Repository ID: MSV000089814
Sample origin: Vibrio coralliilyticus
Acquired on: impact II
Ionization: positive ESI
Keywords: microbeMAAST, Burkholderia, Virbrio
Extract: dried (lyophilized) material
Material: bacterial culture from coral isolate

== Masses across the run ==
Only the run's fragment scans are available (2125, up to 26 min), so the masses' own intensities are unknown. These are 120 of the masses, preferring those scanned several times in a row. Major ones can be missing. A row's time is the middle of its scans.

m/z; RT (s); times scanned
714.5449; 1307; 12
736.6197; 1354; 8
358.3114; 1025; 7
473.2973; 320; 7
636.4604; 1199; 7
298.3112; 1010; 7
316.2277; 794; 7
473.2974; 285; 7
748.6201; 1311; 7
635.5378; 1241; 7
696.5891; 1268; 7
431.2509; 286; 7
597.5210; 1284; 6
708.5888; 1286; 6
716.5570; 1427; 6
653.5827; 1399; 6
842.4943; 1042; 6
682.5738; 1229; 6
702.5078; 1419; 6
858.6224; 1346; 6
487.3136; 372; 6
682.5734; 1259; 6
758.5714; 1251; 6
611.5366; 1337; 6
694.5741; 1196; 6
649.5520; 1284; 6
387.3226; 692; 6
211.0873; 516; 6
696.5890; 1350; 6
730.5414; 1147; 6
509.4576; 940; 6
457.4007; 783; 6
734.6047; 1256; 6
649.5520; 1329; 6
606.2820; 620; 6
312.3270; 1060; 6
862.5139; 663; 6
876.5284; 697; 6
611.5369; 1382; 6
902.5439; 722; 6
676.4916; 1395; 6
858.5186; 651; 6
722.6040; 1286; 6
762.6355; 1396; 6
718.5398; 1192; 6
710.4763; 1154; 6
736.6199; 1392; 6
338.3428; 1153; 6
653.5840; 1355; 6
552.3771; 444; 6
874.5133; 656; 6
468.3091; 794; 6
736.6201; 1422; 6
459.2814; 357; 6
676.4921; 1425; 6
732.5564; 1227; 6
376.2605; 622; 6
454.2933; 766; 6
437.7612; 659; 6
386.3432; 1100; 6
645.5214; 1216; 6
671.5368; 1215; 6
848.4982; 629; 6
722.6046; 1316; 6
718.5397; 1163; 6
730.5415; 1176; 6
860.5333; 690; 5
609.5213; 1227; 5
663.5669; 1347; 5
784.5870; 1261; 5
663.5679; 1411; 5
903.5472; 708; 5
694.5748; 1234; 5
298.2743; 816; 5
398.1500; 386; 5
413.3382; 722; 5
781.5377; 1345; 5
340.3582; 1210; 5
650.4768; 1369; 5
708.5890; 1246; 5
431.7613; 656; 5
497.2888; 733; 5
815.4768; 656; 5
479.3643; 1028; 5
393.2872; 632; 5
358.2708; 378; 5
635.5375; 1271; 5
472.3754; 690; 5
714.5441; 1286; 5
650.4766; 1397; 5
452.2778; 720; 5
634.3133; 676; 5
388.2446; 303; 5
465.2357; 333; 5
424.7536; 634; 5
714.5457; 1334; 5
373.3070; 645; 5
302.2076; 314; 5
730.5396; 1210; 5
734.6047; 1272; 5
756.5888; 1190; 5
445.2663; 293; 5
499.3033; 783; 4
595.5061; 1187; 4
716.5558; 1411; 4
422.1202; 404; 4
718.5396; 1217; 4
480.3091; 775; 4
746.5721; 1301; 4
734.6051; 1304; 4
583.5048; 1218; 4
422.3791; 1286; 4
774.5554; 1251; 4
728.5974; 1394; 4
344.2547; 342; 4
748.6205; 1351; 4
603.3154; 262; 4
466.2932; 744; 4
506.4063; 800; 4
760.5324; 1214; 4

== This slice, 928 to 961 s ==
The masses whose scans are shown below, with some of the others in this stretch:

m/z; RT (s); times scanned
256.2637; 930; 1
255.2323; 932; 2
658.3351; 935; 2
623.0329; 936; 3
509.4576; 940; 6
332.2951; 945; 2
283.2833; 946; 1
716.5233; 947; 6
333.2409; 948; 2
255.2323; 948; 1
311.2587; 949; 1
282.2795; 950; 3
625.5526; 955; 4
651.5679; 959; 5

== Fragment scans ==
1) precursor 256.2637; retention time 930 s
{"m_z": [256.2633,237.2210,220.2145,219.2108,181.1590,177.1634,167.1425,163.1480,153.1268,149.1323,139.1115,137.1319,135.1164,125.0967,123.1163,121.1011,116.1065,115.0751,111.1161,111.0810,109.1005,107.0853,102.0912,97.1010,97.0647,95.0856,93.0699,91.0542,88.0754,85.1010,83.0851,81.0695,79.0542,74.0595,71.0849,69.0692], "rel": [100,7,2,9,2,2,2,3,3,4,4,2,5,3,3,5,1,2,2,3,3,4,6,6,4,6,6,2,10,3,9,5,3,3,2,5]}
Ion C16H34NO+, likely [M+H]+ of C16H33NO; structure open.
Peaks:
  69.0692 = C5H9+
  71.0849 = C5H11+
  74.0595 = C3H8NO+
  79.0542 = C6H7+
  81.0695 = C6H9+
  83.0851 = C6H11+
  85.1010 = C6H13+
  88.0754 = C4H10NO+
  93.0699 = C7H9+
  95.0856 = C7H11+
  97.0647 = C6H9O+
  97.1010 = C7H13+
  102.0912 = C5H12NO+
  107.0853 = C8H11+
  109.1005 = C8H13+
  111.0810 = C7H11O+
  111.1161 = C8H15+
  116.1065 = C6H14NO+
  121.1011 = C9H13+
  123.1163 = C9H15+
  125.0967 = C8H13O+
  135.1164 = C10H15+
  137.1319 = C10H17+
  139.1115 = C9H15O+
  256.2633 = precursor

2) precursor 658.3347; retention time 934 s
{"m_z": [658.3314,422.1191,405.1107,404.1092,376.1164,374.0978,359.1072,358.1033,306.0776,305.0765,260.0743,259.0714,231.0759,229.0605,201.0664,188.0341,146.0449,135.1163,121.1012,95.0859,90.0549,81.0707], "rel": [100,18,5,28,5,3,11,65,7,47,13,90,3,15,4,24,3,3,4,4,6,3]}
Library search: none. Formula candidates: C34H48N3O10+, score 0.14. Low-mass fragments fit 90.0549 C3H8NO2+.

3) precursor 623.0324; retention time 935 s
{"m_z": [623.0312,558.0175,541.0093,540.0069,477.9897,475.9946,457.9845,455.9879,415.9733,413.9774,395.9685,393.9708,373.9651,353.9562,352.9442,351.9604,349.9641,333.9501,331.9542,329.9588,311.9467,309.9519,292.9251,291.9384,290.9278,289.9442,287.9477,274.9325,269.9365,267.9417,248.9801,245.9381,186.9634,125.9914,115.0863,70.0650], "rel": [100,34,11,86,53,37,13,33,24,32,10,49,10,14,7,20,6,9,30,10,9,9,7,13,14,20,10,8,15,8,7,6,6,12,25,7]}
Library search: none. No formula scored well. Low-mass fragments fit 115.0863 C5H11N2O+, 70.0650 C4H8N+.

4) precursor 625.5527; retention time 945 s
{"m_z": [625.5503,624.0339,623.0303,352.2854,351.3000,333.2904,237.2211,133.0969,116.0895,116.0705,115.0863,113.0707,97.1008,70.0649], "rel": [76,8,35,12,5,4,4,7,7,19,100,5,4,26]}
Ion C37H73N2O5+, likely [M+H]+ of C37H72N2O5; structure open. Class: Carboxylic acids and derivatives.
Structure candidates for C37H72N2O5 [M+H]+, most likely first:
  CCCCCCCCCCCCCCCC(=O)OC(CCCCCCCCCCCCC)CC(=O)NC(CCCN)C(=O)O, p=20%
  CCCCCCCCCCCCCCCC(=O)OC(CCCCCCCC)CCCCCCC(=O)NC(CCCN)C(=O)O, p=5%
  not listed, p=75%
Peaks:
  70.0649 = C4H8N+
  113.0707 = C5H9N2O+
  115.0863 = C5H11N2O+
  116.0705 = C5H10NO2+
  133.0969 = C5H13N2O2+
  333.2904 = C21H37N2O+
  351.3000 = C21H39N2O2+
  352.2854 = C21H38NO3+
  625.5503 = precursor

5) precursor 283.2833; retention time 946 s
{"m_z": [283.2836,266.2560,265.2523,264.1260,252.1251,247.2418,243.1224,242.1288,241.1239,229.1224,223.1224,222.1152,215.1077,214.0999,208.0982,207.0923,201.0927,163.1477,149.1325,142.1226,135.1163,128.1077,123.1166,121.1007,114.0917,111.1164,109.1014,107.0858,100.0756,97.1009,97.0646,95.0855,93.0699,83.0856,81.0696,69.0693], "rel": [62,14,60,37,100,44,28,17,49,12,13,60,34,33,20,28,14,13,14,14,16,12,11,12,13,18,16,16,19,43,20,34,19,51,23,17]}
The ion is C18H36NO+. Class: Fatty Acyls. The selected precursor is its M+1 isotope peak.

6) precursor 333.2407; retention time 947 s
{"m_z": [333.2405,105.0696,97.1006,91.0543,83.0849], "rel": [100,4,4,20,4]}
Tentatively the lipid FA 18:2;O methyl ester (C19H34O3, [M+Na]+). This ion alone may not settle the call.
Peaks:
  83.0849 = C6H11+
  91.0543 = C7H7+
  97.1006 = C7H13+
  105.0696 = C8H9+
  333.2405 = precursor

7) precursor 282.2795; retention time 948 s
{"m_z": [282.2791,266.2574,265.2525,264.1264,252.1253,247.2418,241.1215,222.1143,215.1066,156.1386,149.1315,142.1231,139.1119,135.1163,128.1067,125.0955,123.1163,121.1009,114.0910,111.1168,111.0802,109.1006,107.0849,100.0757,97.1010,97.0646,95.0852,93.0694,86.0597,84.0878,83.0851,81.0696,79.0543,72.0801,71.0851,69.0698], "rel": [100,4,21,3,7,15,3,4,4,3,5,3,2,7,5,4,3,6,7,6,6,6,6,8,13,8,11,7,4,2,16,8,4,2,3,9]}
Level 3: C18H35NO | [M+H]+ | FA 18:1 amide or isomer.
Peaks:
  69.0698 = C5H9+
  71.0851 = C5H11+
  72.0801 = C4H10N+
  79.0543 = C6H7+
  81.0696 = C6H9+
  83.0851 = C6H11+
  86.0597 = C4H8NO+
  93.0694 = C7H9+
  95.0852 = C7H11+
  97.1010 = C7H13+
  100.0757 = C5H10NO+
  107.0849 = C8H11+
  109.1006 = C8H13+
  111.1168 = C8H15+
  114.0910 = C6H12NO+
  121.1009 = C9H13+
  123.1163 = C9H15+
  125.0955 = C8H13O+
  128.1067 = C7H14NO+
  135.1163 = C10H15+
  139.1119 = C9H15O+
  142.1231 = C8H16NO+
  149.1315 = C11H17+
  156.1386 = C9H18NO+
  247.2418 = C18H31+
  265.2525 = C18H33O+
  282.2791 = precursor

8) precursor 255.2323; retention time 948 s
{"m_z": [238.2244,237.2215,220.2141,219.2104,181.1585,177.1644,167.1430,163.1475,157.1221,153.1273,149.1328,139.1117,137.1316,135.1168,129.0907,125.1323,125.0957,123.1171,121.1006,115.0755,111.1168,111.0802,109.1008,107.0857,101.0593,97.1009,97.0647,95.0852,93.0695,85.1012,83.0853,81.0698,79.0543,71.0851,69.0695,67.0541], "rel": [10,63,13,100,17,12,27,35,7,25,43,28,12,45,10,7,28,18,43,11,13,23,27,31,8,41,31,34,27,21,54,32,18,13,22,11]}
The ion is C16H31O2+.
Peaks:
  67.0541 = C5H7+
  69.0695 = C5H9+
  71.0851 = C5H11+
  79.0543 = C6H7+
  81.0698 = C6H9+
  83.0853 = C6H11+
  85.1012 = C6H13+
  93.0695 = C7H9+
  95.0852 = C7H11+
  97.0647 = C6H9O+
  97.1009 = C7H13+
  101.0593 = C5H9O2+
  107.0857 = C8H11+
  109.1008 = C8H13+
  111.0802 = C7H11O+
  111.1168 = C8H15+
  115.0755 = C6H11O2+
  121.1006 = C9H13+
  123.1171 = C9H15+
  125.0957 = C8H13O+
  125.1323 = C9H17+
  129.0907 = C7H13O2+
  135.1168 = C10H15+
  137.1316 = C10H17+
  139.1117 = C9H15O+
  153.1273 = C10H17O+
  157.1221 = C9H17O2+
  167.1430 = C11H19O+
  177.1644 = C13H21+
  181.1585 = C12H21O+
  219.2104 = C16H27+
  237.2215 = C16H29O+

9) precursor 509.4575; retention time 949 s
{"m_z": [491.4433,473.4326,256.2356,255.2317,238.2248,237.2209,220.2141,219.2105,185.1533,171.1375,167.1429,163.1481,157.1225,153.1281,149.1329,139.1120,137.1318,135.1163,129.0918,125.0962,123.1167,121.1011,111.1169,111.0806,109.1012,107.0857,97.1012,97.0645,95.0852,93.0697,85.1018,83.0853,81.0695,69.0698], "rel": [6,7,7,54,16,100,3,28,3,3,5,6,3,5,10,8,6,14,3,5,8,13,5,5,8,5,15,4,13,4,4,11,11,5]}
The ion is C32H61O4+.
Peaks:
  69.0698 = C5H9+
  81.0695 = C6H9+
  83.0853 = C6H11+
  85.1018 = C6H13+
  93.0697 = C7H9+
  95.0852 = C7H11+
  97.0645 = C6H9O+
  97.1012 = C7H13+
  107.0857 = C8H11+
  109.1012 = C8H13+
  111.0806 = C7H11O+
  111.1169 = C8H15+
  121.1011 = C9H13+
  123.1167 = C9H15+
  125.0962 = C8H13O+
  135.1163 = C10H15+
  137.1318 = C10H17+
  139.1120 = C9H15O+
  149.1329 = C11H17+
  153.1281 = C10H17O+
  163.1481 = C12H19+
  167.1429 = C11H19O+
  219.2105 = C16H27+
  237.2209 = C16H29O+
  255.2317 = C16H31O2+

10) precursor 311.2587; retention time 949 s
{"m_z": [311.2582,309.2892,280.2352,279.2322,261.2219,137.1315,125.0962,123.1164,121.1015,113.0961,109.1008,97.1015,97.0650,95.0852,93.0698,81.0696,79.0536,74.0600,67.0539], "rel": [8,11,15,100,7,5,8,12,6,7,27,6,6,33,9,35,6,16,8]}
Appears at about the same time as scan 6, and together they fit one molecule, C19H34O3, as [M+Na]+ there and [M+H]+ here. Likely the lipid FA 18:2;O methyl ester (C19H34O3, [M+H]+).
Peaks:
  67.0539 = C5H7+
  79.0536 = C6H7+
  81.0696 = C6H9+
  93.0698 = C7H9+
  95.0852 = C7H11+
  97.0650 = C6H9O+
  97.1015 = C7H13+
  109.1008 = C8H13+
  113.0961 = C7H13O+
  121.1015 = C9H13+
  123.1164 = C9H15+
  125.0962 = C8H13O+
  137.1315 = C10H17+
  261.2219 = C18H29O+
  279.2322 = C18H31O2+
  311.2582 = precursor

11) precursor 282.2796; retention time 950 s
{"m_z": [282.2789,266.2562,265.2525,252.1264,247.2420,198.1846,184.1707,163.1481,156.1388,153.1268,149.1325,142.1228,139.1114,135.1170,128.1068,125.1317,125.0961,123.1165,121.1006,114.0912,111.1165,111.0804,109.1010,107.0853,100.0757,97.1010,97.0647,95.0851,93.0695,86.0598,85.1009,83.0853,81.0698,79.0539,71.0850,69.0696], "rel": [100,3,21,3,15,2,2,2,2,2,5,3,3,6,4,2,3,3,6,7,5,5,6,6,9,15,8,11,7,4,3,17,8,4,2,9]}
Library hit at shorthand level: FA 18:1 amide | C18H35NO | [M+H]+.
Peaks:
  81.0698 = C6H9+
  83.0853 = C6H11+
  85.1009 = C6H13+
  86.0598 = C4H8NO+
  93.0695 = C7H9+
  95.0851 = C7H11+
  97.0647 = C6H9O+
  97.1010 = C7H13+
  100.0757 = C5H10NO+
  107.0853 = C8H11+
  109.1010 = C8H13+
  111.0804 = C7H11O+
  111.1165 = C8H15+
  114.0912 = C6H12NO+
  121.1006 = C9H13+
  123.1165 = C9H15+
  125.0961 = C8H13O+
  125.1317 = C9H17+
  128.1068 = C7H14NO+
  135.1170 = C10H15+
  139.1114 = C9H15O+
  142.1228 = C8H16NO+
  149.1325 = C11H17+
  153.1268 = C10H17O+
  156.1388 = C9H18NO+
  198.1846 = C12H24NO+
  247.2420 = C18H31+
  265.2525 = C18H33O+
  282.2789 = precursor

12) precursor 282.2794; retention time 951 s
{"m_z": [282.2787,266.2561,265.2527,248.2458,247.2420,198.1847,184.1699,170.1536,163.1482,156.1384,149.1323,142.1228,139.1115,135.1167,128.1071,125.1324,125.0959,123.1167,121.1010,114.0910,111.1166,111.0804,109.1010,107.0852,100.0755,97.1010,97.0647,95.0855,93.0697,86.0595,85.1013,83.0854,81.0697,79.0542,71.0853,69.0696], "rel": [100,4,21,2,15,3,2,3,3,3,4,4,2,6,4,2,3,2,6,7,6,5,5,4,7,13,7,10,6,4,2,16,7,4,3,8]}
Tentatively the lipid FA 18:1 amide (C18H35NO, [M+H]+).
Peaks:
  69.0696 = C5H9+
  71.0853 = C5H11+
  79.0542 = C6H7+
  81.0697 = C6H9+
  83.0854 = C6H11+
  85.1013 = C6H13+
  86.0595 = C4H8NO+
  93.0697 = C7H9+
  95.0855 = C7H11+
  97.0647 = C6H9O+
  97.1010 = C7H13+
  100.0755 = C5H10NO+
  107.0852 = C8H11+
  109.1010 = C8H13+
  111.0804 = C7H11O+
  111.1166 = C8H15+
  114.0910 = C6H12NO+
  121.1010 = C9H13+
  123.1167 = C9H15+
  125.0959 = C8H13O+
  125.1324 = C9H17+
  128.1071 = C7H14NO+
  135.1167 = C10H15+
  139.1115 = C9H15O+
  142.1228 = C8H16NO+
  149.1323 = C11H17+
  156.1384 = C9H18NO+
  170.1536 = C10H20NO+
  184.1699 = C11H22NO+
  198.1847 = C12H24NO+
  247.2420 = C18H31+
  265.2527 = C18H33O+
  282.2787 = precursor

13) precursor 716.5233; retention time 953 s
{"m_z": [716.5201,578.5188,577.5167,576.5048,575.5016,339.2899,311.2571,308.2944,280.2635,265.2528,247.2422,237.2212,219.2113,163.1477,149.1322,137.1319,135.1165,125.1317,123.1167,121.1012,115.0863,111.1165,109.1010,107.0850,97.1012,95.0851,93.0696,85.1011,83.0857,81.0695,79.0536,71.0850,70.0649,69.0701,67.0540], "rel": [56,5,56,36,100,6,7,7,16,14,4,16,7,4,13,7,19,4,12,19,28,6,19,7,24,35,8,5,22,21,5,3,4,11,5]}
Lipid: PE 34:2 (C39H74NO8P, [M+H]+). Sum composition; the individual chains are not resolved.
Peaks:
  67.0540 = C5H7+
  69.0701 = C5H9+
  70.0649 = C4H8N+
  79.0536 = C6H7+
  81.0695 = C6H9+
  83.0857 = C6H11+
  85.1011 = C6H13+
  93.0696 = C7H9+
  95.0851 = C7H11+
  97.1012 = C7H13+
  107.0850 = C8H11+
  109.1010 = C8H13+
  111.1165 = C8H15+
  121.1012 = C9H13+
  123.1167 = C9H15+
  125.1317 = C9H17+
  135.1165 = C10H15+
  137.1319 = C10H17+
  149.1322 = C11H17+
  219.2113 = C16H27+
  237.2212 = C16H29O+
  247.2422 = C18H31+
  265.2528 = C18H33O+
  280.2635 = C18H34NO+
  308.2944 = C20H38NO+
  311.2571 = C19H35O3+
  339.2899 = C21H39O3+
  575.5016 = C37H67O4+
  577.5167 = C37H69O4+
  716.5201 = precursor

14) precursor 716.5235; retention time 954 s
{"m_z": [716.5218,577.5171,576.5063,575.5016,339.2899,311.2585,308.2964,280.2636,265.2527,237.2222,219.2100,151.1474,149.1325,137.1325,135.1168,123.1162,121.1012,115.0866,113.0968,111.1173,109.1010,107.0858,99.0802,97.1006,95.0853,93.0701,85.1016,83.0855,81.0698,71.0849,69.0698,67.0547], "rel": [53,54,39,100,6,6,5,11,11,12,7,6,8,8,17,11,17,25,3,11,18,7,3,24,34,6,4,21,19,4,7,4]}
phosphatidylethanolamine; PE 34:2; C39H74NO8P; [M+H]+. Sum composition; the individual chains are not resolved.
Peaks:
  67.0547 = C5H7+
  69.0698 = C5H9+
  71.0849 = C5H11+
  81.0698 = C6H9+
  83.0855 = C6H11+
  85.1016 = C6H13+
  93.0701 = C7H9+
  95.0853 = C7H11+
  97.1006 = C7H13+
  107.0858 = C8H11+
  109.1010 = C8H13+
  111.1173 = C8H15+
  121.1012 = C9H13+
  123.1162 = C9H15+
  135.1168 = C10H15+
  137.1325 = C10H17+
  149.1325 = C11H17+
  151.1474 = C11H19+
  219.2100 = C16H27+
  265.2527 = C18H33O+
  280.2636 = C18H34NO+
  311.2585 = C19H35O3+
  339.2899 = C21H39O3+
  575.5016 = C37H67O4+
  577.5171 = C37H69O4+
  716.5218 = precursor

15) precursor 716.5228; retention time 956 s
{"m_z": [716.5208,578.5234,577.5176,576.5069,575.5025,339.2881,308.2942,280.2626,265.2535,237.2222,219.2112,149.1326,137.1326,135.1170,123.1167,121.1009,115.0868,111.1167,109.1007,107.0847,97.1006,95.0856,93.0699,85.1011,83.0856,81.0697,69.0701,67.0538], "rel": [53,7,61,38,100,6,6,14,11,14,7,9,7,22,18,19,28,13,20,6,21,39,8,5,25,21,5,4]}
PE 34:2, C39H74NO8P, [M+H]+; phosphatidylethanolamine by its class-specific fragments. Sum composition; the individual chains are not resolved.
Peaks:
  67.0538 = C5H7+
  69.0701 = C5H9+
  81.0697 = C6H9+
  83.0856 = C6H11+
  85.1011 = C6H13+
  93.0699 = C7H9+
  95.0856 = C7H11+
  97.1006 = C7H13+
  107.0847 = C8H11+
  109.1007 = C8H13+
  111.1167 = C8H15+
  121.1009 = C9H13+
  123.1167 = C9H15+
  135.1170 = C10H15+
  137.1326 = C10H17+
  149.1326 = C11H17+
  219.2112 = C16H27+
  280.2626 = C18H34NO+
  308.2942 = C20H38NO+
  339.2881 = C21H39O3+
  575.5025 = C37H67O4+
  577.5176 = C37H69O4+
  716.5208 = precursor

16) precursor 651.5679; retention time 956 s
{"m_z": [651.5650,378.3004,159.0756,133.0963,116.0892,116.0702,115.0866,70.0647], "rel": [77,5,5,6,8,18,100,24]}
Tentatively CCCCCCCCC=CCCCCCCCCCCCC(=O)OC(CCCCC)CCCCCC(=O)NC(CCCN)C(=O)O or a related isomer (C39H74N2O5, [M+H]+).
Peaks:
  70.0647 = C4H8N+
  115.0866 = C5H11N2O+
  116.0702 = C5H10NO2+
  133.0963 = C5H13N2O2+
  159.0756 = C6H11N2O3+
  378.3004 = C23H40NO3+
  651.5650 = precursor

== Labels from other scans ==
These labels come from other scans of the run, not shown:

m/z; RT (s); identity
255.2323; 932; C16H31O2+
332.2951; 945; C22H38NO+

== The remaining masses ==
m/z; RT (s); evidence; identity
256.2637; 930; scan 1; probably C16H33NO [M+H]+
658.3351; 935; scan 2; unknown
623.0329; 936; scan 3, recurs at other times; unknown (perhaps background, or a peak's tail)
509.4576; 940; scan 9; C32H61O4+
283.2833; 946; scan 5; perhaps an isotope peak of C18H36NO+
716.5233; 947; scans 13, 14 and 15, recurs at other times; PE 34:2, C39H74NO8P [M+H]+ (perhaps background, or a peak's tail)
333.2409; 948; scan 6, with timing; probably [M+Na]+ of the molecule that gives 311.2587 (likely FA 18:2;O methyl ester)
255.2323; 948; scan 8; C16H31O2+
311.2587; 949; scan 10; likely FA 18:2;O methyl ester, C19H34O3 [M+H]+
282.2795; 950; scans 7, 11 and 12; putatively FA 18:1 amide, C18H35NO [M+H]+, usually a lab contaminant
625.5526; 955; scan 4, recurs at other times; probably C37H72N2O5 [M+H]+ (perhaps background, or a peak's tail)
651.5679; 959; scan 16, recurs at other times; tentatively CCCCCCCCC=CCCCCCCCCCCCC(=O)OC(CCCCC)CCCCCC(=O)NC(CCCN)C(=O)O or an isomer, C39H74N2O5 [M+H]+ (perhaps background, or a peak's tail)

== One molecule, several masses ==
- At 949 s, 2 masses probably come from one molecule, likely FA 18:2;O methyl ester (C19H34O3): 311.2587 [M+H]+ and 333.2409 [M+Na]+.